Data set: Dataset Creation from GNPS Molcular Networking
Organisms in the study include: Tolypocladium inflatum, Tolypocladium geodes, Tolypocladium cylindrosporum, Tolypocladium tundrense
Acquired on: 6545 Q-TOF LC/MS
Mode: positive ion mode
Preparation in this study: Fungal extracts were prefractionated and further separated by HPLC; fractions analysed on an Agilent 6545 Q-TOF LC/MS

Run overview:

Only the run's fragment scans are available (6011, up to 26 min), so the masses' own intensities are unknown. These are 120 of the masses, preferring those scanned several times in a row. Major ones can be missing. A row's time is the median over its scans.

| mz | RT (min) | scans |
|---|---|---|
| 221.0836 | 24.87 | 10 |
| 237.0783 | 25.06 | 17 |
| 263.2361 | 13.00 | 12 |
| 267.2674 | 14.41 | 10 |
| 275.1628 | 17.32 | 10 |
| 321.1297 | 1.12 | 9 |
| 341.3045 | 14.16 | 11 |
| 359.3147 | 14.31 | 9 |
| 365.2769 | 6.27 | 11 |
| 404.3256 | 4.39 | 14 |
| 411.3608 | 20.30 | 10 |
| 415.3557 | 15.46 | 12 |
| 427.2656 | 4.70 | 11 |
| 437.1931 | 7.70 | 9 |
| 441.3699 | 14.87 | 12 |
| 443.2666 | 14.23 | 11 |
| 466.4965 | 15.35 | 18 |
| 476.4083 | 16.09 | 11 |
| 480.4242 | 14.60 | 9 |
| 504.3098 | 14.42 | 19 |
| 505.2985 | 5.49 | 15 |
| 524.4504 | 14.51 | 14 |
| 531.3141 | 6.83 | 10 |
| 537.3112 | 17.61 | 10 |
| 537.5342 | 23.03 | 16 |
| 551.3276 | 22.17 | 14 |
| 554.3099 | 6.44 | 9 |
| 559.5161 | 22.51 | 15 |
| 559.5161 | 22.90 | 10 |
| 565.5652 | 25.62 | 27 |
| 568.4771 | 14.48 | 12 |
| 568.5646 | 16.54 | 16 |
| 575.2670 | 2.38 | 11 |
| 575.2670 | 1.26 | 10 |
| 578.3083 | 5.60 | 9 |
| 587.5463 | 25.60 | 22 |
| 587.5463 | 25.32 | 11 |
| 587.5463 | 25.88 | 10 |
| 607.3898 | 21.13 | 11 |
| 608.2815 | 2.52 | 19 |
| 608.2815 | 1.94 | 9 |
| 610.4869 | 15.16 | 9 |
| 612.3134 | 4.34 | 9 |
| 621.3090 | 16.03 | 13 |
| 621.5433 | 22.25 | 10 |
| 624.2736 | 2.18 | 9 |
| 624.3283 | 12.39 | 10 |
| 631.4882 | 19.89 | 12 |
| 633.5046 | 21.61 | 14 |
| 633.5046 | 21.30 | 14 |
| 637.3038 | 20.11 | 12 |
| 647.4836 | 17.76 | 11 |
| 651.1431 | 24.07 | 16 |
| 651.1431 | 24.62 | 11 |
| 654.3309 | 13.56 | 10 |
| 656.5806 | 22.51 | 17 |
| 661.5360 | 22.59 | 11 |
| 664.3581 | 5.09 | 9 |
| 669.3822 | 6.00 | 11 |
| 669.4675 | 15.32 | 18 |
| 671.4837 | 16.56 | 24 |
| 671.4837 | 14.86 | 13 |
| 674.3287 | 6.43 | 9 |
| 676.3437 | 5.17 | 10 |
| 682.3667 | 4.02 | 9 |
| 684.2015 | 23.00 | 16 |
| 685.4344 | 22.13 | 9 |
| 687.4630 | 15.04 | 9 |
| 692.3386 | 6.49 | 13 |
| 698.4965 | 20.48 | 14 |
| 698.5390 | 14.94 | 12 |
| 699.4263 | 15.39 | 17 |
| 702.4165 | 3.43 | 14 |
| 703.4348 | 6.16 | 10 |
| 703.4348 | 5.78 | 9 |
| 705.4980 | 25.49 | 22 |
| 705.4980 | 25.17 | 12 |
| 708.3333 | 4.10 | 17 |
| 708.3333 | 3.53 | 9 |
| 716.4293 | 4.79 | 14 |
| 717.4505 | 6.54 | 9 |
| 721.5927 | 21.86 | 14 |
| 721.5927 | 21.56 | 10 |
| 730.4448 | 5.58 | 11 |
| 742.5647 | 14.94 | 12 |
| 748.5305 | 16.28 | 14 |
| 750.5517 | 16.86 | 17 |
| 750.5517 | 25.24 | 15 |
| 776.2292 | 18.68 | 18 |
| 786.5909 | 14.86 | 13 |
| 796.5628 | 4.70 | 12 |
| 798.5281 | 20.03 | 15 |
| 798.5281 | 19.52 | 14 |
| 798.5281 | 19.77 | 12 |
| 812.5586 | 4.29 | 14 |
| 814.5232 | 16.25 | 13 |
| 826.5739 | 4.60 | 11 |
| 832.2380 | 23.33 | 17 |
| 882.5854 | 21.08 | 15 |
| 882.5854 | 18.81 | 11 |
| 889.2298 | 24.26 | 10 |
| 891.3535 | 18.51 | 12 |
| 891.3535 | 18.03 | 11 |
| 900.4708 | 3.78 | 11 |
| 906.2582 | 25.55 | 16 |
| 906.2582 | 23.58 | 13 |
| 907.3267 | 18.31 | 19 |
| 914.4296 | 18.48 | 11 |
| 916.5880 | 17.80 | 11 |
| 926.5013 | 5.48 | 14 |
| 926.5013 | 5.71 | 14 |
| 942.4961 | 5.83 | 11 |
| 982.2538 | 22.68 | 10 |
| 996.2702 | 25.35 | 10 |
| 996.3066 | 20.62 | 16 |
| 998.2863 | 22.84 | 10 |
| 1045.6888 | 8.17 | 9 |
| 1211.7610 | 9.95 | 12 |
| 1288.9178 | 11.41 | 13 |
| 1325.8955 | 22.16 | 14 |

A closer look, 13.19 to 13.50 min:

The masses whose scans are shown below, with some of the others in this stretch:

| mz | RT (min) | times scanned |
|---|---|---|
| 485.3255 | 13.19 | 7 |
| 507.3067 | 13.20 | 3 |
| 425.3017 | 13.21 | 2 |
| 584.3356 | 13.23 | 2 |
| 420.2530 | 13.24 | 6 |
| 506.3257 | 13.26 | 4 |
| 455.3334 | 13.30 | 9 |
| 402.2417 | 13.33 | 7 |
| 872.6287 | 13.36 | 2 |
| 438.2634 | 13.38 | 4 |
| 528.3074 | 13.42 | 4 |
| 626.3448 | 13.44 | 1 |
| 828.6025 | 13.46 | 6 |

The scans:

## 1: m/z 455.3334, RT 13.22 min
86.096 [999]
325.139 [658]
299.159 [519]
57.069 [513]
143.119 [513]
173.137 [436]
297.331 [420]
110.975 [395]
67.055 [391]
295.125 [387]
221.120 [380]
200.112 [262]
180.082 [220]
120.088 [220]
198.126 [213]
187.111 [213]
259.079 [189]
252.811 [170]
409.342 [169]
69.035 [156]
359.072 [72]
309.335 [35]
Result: Fragments with one fitting formula: 86.096 C5H12N+, 67.055 C5H7+, 57.069 C4H9+. Commonly read as 86.096 (leucine or isoleucine immonium), though other structures fit. No formula scored well. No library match.

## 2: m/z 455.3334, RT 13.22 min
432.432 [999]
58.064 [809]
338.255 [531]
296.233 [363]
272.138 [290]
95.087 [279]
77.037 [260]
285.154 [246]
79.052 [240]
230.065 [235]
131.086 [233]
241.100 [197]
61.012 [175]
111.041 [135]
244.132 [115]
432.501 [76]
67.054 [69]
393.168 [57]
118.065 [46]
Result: Fragments with one fitting formula: 131.086 C10H11+, 67.054 C5H7+, 58.064 C3H8N+. No formula scored well. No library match.

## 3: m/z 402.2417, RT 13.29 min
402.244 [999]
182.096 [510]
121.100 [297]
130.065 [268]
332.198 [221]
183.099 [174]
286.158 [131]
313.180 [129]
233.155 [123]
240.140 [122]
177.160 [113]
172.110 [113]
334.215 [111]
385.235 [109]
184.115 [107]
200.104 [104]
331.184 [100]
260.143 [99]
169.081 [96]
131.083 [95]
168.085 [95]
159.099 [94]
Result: Ion formula probably C27H32NO2+. Another ion of the same compound would help confirm this.

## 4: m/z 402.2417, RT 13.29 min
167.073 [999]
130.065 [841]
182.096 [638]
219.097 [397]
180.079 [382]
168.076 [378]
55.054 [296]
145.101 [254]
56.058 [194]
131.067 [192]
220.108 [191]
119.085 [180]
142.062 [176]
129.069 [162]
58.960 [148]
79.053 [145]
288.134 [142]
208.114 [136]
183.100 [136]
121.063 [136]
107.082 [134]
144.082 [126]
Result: Ion formula probably C27H32NO2+. Estimated probability 0.54.
Peak formulas, by exact mass:
55.054 = C4H7+
119.085 = C9H11+
129.069 = C10H9+
130.065 = C9H8N+
144.082 = C10H10N+
145.101 = C11H13+
167.073 = C12H9N+•
182.096 = C13H12N+
Chance of each structure:
CC12CCC(O)CC1=CCC1C2CCC2(C=O)C(n3ccc4ccccc43)=CCC12 as [M+H]+ (9%)
CC12CC(=O)C3C(CC=C4CC(O)CCC43C)C1CC=C2n1ccc2ccccc21 as [M+H]+ (5%)
CC12CC(=O)C(O)CC1=CCC1C2CCC2(C)C(n3ccc4ccccc43)=CCC12 as [M+H]+ (5%)
C=C(C)C1OC2C=CC3(C)C(CCC4Cc5c([nH]c6ccccc56)C43C)C2=CC1O as [M+H]+ (in silico) (4%)
C=C(C)C1OC2CCC3(C)C(O)(CCC4Cc5c([nH]c6ccccc56)C43C)C2=CC1O as [M+H-H2O]+ (4%)
other (73%)

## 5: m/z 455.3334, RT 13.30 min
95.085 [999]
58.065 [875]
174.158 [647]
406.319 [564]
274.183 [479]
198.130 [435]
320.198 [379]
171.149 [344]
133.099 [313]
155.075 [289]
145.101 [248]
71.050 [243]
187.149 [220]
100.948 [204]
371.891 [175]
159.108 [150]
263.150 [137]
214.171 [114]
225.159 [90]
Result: Fragments with one fitting formula: 145.101 C11H13+, 95.085 C7H11+, 58.065 C3H8N+. No formula scored well. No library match.

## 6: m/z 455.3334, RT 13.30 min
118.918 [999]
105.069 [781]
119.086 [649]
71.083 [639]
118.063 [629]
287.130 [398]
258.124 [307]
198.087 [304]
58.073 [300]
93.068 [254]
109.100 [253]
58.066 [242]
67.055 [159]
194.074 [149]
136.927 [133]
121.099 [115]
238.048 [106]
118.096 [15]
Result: Fragments with one fitting formula: 119.086 C9H11+, 105.069 C8H9+, 67.055 C5H7+, 58.066 C3H8N+. No formula scored well. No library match.

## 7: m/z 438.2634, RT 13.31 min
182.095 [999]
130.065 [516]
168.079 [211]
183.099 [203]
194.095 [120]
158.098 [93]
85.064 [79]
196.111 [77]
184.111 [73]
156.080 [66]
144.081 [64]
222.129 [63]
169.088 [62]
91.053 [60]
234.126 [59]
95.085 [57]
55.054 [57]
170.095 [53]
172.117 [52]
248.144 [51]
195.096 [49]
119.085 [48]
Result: Ion formula probably C27H36NO4+. Another ion of the same compound would help confirm this. Estimated probability 0.82.
Peak formulas, by exact mass:
55.054 = C4H7+
85.064 = C5H9O+
95.085 = C7H11+
119.085 = C9H11+
130.065 = C9H8N+
144.081 = C10H10N+
156.080 = C11H10N+
170.095 = C12H12N+
182.095 = C13H12N+
194.095 = C14H12N+
234.126 = C17H16N+
248.144 = C18H18N+

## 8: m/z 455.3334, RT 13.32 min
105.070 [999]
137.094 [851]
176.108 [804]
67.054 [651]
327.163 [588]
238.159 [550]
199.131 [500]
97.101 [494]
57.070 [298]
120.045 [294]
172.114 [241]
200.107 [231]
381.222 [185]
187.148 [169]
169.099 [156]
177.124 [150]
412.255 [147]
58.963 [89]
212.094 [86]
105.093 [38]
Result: Fragments with one fitting formula: 105.070 C8H9+, 97.101 C7H13+, 67.054 C5H7+, 57.070 C4H9+. No formula scored well. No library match.

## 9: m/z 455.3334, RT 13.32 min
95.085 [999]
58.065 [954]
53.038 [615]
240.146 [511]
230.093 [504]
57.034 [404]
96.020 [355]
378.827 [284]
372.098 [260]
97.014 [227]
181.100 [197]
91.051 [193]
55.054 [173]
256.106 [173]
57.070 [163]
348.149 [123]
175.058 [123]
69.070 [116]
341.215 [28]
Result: Fragments with one fitting formula: 95.085 C7H11+, 69.070 C5H9+, 58.065 C3H8N+, 57.070 C4H9+, 57.034 C3H5O+, 55.054 C4H7+, 53.038 C4H5+. No formula scored well. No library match.

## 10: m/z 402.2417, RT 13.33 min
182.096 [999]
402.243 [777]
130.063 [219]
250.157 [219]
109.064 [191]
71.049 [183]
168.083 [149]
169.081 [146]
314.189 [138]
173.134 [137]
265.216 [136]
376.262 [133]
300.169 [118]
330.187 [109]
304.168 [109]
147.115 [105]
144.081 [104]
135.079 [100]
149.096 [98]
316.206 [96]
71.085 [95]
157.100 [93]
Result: Ion formula probably C27H32NO2+. Estimated probability 0.57.
Peak formulas, by exact mass:
71.049 = C4H7O+
71.085 = C5H11+
109.064 = C7H9O+
135.079 = C9H11O+
144.081 = C10H10N+
149.096 = C10H13O+
182.096 = C13H12N+
250.157 = C18H20N+
304.168 = C21H22NO+ loss of C6H10O
314.189 = C23H24N+ loss of C4H8O2
316.206 = C23H26N+ loss of C4H6O2
402.243 = precursor

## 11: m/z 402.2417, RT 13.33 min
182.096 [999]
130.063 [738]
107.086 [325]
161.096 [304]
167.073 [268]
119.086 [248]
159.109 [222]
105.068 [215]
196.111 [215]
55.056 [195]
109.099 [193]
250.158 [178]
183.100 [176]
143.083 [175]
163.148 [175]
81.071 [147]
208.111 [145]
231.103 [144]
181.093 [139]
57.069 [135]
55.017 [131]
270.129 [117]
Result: Ion formula probably C27H32NO2+. Another ion of the same compound would help confirm this. Estimated probability 0.89.
Peak formulas, by exact mass:
55.017 = C3H3O+
57.069 = C4H9+
81.071 = C6H9+
107.086 = C8H11+
119.086 = C9H11+
161.096 = C11H13O+
163.148 = C12H19+
167.073 = C12H9N+•
182.096 = C13H12N+
196.111 = C14H14N+
208.111 = C15H14N+
231.103 = C17H13N+•
250.158 = C18H20N+

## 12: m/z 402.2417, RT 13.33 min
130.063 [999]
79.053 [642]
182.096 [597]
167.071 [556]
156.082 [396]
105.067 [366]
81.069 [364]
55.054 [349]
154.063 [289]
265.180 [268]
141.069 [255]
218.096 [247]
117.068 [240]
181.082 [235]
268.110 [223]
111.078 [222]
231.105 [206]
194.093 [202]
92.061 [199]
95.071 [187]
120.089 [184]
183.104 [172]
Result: Ion formula probably C27H32NO2+. Another ion of the same compound would help confirm this.

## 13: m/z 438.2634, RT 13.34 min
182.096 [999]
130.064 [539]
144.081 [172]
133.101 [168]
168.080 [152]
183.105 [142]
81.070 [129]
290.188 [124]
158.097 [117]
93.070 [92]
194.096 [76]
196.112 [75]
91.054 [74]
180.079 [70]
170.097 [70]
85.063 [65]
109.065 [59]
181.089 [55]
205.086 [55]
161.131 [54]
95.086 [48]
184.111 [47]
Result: Ion formula probably C27H36NO4+. Estimated probability 0.57.
Peak formulas, by exact mass:
81.070 = C6H9+
91.054 = C7H7+
93.070 = C7H9+
95.086 = C7H11+
109.065 = C7H9O+
130.064 = C9H8N+
133.101 = C10H13+
144.081 = C10H10N+
168.080 = C12H10N+
170.097 = C12H12N+
182.096 = C13H12N+
183.105 = C13H13N+•
184.111 = C13H14N+
194.096 = C14H12N+
196.112 = C14H14N+
205.086 = C12H13O3+
290.188 = C18H26O3+•
Chance of each structure:
Paxillinol, CC(C)(O)C1OC2CCC3(C)C(O)(CCC4Cc5c([nH]c6ccccc56)C43C)C2=CC1O as [M+H]+ (15%)
CC(C)(O)C1OC2CCC3(C)C(CCC4Cc5c([nH]c6ccccc56)C43C)C23OC3C1O as [M+H]+ (10%)
4a-demethylpaspaline-3,4,4a-triol, CC(C)(O)C1OC2CCC3(C)C(CCC4Cc5c([nH]c6ccccc56)C43C)C2(O)C(O)C1O as [M+H-H2O]+ (5%)
Penerpene L, CC(C)(O)C12OC3CCC4(C)C(CCC5Cc6c([nH]c7ccccc67)C54C)C3(CC1O)O2 as [M+H]+ (3%)
other (67%)

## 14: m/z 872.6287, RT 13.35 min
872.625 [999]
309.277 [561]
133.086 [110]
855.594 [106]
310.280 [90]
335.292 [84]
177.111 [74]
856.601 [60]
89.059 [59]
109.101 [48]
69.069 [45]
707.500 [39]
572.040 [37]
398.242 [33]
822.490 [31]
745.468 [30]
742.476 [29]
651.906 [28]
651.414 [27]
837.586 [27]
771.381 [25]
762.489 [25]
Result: Ion C44H90NO15+, likely [M+NH4]+ of C44H86O15; structure open. This scan alone may not settle the call. Estimated probability 0.86.
Peak formulas, by exact mass:
69.069 = C5H9+
89.059 = C4H9O2+
109.101 = C8H13+
133.086 = C6H13O3+
177.111 = C8H17O4+
309.277 = C20H37O2+
335.292 = C22H39O2+
856.601 = C43H86NO15+ loss of CH4
872.625 = precursor
Chance of each structure for C44H86O15 [M+NH4]+:
CCCCCCCCC=CCCCCCCCC(=O)OCCOCCOCCOCCOCCOCCOCCOCCOCCOCCOCCOCCOCCO (in silico) (16%)
other (84%)

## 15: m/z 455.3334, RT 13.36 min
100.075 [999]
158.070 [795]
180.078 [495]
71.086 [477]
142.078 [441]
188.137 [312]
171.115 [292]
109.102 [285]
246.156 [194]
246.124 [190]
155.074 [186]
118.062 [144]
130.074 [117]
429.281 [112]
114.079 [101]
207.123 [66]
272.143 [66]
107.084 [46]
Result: Fragments with one fitting formula: 158.070 C9H8N3+, 109.102 C8H13+, 71.086 C5H11+. No formula scored well. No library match.

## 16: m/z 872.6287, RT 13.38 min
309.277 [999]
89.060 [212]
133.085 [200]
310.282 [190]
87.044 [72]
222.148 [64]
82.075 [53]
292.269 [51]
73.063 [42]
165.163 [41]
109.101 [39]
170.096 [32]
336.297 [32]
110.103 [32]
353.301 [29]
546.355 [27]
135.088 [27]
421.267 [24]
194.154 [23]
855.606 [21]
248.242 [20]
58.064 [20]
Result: Ion C44H90NO15+, likely [M+NH4]+ of C44H86O15; structure open. Estimated probability 0.87.
Peak formulas, by exact mass:
87.044 = C4H7O2+
89.060 = C4H9O2+
133.085 = C6H13O3+
165.163 = C12H21+
222.148 = C13H20NO2+
309.277 = C20H37O2+
Chance of each structure for C44H86O15 [M+NH4]+:
CCCCCCCCC=CCCCCCCCC(=O)OCCOCCOCCOCCOCCOCCOCCOCCOCCOCCOCCOCCOCCO (in silico) (20%)
other (80%)

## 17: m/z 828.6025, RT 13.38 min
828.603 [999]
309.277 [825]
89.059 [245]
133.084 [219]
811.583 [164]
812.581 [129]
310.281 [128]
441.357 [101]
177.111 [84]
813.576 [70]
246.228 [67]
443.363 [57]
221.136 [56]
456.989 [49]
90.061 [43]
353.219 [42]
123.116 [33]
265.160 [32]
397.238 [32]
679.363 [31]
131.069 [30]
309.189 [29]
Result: Tentatively CCCCCCCCC=CCCCCCCCC(=O)OCCOCCOCCOCCOCCOCCOCCOCCOCCOCCOCCOCCO or a related isomer (C42H82O14, [M+NH4]+). This scan alone may not settle the call. Estimated probability 0.63.
Peak formulas, by exact mass:
89.059 = C4H9O2+
309.277 = C20H37O2+
441.357 = C26H49O5+
828.603 = precursor

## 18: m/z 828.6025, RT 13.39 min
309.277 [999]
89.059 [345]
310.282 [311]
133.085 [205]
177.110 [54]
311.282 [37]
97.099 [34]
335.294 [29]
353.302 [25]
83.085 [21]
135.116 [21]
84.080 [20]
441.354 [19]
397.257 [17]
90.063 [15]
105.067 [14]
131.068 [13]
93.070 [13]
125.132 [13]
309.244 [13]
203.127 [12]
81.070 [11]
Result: Tentatively CCCCCCCCC=CCCCCCCCC(=O)OCCOCCOCCOCCOCCOCCOCCOCCOCCOCCOCCOCCO or a related isomer (C42H82O14, [M+NH4]+). Estimated probability 0.67.
Peak formulas, by exact mass:
89.059 = C4H9O2+
133.085 = C6H13O3+
309.277 = C20H37O2+

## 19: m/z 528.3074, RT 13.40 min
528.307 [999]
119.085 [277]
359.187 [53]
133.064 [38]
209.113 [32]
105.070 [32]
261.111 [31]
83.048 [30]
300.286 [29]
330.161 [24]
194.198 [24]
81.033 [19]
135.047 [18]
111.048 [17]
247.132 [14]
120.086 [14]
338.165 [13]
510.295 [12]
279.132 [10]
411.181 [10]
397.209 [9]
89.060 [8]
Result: Ion formula probably C32H43NNaO4+. Another ion of the same compound would help confirm this. Estimated probability 0.82.
Peak formulas, by exact mass:
81.033 = C5H5O+
105.070 = C8H9+
119.085 = C9H11+
133.064 = C9H9O+
209.113 = C10H18NaO3+
247.132 = C15H19O3+
510.295 = C32H41NNaO3+ loss of H2O
528.307 = precursor

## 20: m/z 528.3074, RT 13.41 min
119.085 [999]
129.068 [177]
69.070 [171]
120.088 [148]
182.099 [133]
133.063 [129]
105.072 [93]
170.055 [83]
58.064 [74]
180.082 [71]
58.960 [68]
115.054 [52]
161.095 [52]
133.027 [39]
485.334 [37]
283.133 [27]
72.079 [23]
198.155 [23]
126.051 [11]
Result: Ion formula probably C32H43NNaO4+. Another ion of the same compound would help confirm this. Estimated probability 0.82.
Peak formulas, by exact mass:
58.064 = C3H8N+
69.070 = C5H9+
115.054 = C9H7+
119.085 = C9H11+

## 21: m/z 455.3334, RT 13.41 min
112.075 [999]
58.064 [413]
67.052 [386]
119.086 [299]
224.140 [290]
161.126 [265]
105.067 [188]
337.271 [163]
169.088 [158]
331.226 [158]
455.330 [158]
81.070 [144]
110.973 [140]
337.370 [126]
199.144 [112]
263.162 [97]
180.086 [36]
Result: Fragments with one fitting formula: 119.086 C9H11+, 81.070 C6H9+, 58.064 C3H8N+. No formula scored well. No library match.

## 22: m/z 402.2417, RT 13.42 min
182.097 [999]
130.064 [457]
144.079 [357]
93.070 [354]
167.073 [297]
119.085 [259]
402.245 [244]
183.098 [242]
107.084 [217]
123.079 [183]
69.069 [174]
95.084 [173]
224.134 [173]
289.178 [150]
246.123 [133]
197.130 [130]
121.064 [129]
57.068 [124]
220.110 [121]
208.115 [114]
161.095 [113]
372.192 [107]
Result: Ion formula probably C27H32NO2+. Another ion of the same compound would help confirm this. Estimated probability 0.90.
Peak formulas, by exact mass:
93.070 = C7H9+
119.085 = C9H11+
121.064 = C8H9O+
123.079 = C8H11O+
130.064 = C9H8N+
167.073 = C12H9N+•
182.097 = C13H12N+
402.245 = precursor

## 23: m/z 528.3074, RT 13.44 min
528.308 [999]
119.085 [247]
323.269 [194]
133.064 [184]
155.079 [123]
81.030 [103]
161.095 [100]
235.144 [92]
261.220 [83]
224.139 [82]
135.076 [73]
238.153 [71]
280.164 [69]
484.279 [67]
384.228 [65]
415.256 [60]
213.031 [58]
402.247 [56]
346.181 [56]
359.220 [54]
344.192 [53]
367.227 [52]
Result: Ion formula probably C32H43NNaO4+. Another ion of the same compound would help confirm this. Estimated probability 0.82.
Peak formulas, by exact mass:
81.030 = C3H6NaO+
119.085 = C9H11+
133.064 = C9H9O+
161.095 = C11H13O+
224.139 = C14H19NNa+
346.181 = C23H24NO2+
367.227 = C24H31O3+
384.228 = C25H31NNaO+
484.279 = C30H39NNaO3+ loss of C2H4O
528.308 = precursor

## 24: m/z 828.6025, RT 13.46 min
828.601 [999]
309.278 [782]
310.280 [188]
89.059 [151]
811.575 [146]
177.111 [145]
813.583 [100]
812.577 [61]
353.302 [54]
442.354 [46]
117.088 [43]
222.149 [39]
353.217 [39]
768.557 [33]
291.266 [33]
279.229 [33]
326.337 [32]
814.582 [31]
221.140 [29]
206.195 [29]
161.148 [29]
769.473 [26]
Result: Tentatively CCCCCCCCC=CCCCCCCCC(=O)OCCOCCOCCOCCOCCOCCOCCOCCOCCOCCOCCOCCO or a related isomer (C42H82O14, [M+NH4]+). This scan alone may not settle the call. Estimated probability 0.63.
Peak formulas, by exact mass:
89.059 = C4H9O2+
222.149 = C13H20NO2+
291.266 = C20H35O+
309.278 = C20H37O2+
353.217 = C16H33O8+
442.354 = C25H48NO5+
811.575 = C42H83O14+ loss of NH3
828.601 = precursor

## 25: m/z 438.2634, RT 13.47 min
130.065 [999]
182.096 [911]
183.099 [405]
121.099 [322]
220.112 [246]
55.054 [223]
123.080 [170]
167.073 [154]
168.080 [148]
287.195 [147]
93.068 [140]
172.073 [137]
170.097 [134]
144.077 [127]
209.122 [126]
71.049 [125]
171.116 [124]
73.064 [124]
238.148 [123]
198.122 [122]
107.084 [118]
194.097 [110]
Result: Ion formula probably C27H36NO4+. Estimated probability 0.57.
Peak formulas, by exact mass:
55.054 = C4H7+
71.049 = C4H7O+
123.080 = C8H11O+
130.065 = C9H8N+
167.073 = C12H9N+•
168.080 = C12H10N+
170.097 = C12H12N+
171.116 = C13H15+
182.096 = C13H12N+
194.097 = C14H12N+
220.112 = C16H14N+
Chance of each structure:
Paxillinol, CC(C)(O)C1OC2CCC3(C)C(O)(CCC4Cc5c([nH]c6ccccc56)C43C)C2=CC1O as [M+H]+ (11%)
CC(C)(O)C1OC2CCC3(C)C(CCC4Cc5c([nH]c6ccccc56)C43C)C23OC3C1O as [M+H]+ (5%)
4a-demethylpaspaline-3,4,4a-triol, CC(C)(O)C1OC2CCC3(C)C(CCC4Cc5c([nH]c6ccccc56)C43C)C2(O)C(O)C1O as [M+H-H2O]+ (5%)
other (79%)

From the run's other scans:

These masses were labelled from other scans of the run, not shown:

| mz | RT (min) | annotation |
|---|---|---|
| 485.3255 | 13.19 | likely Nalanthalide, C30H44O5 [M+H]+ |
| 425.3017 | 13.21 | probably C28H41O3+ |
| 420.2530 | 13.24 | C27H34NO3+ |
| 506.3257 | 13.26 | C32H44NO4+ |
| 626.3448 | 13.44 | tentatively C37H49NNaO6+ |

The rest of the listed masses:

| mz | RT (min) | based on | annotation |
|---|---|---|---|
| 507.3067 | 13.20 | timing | probably [M+Na]+ of the molecule that gives 485.3255 (likely Nalanthalide) |
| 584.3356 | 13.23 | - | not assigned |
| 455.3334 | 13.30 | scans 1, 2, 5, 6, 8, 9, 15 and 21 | not assigned |
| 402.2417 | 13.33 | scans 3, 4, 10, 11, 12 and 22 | tentatively C27H32NO2+ |
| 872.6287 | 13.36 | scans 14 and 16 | probably C44H86O15 [M+NH4]+ |
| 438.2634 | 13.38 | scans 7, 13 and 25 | tentatively C27H36NO4+ |
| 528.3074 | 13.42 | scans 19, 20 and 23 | tentatively C32H43NNaO4+ |
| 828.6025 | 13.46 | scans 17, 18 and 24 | tentatively CCCCCCCCC=CCCCCCCCC(=O)OCCOCCOCCOCCOCCOCCOCCOCCOCCOCCOCCOCCO or an isomer, C42H82O14 [M+NH4]+, usually a lab contaminant |

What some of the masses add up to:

- At 13.19 min, 2 masses probably come from one molecule, likely Nalanthalide (C30H44O5): 485.3255 [M+H]+ and 507.3067 [M+Na]+.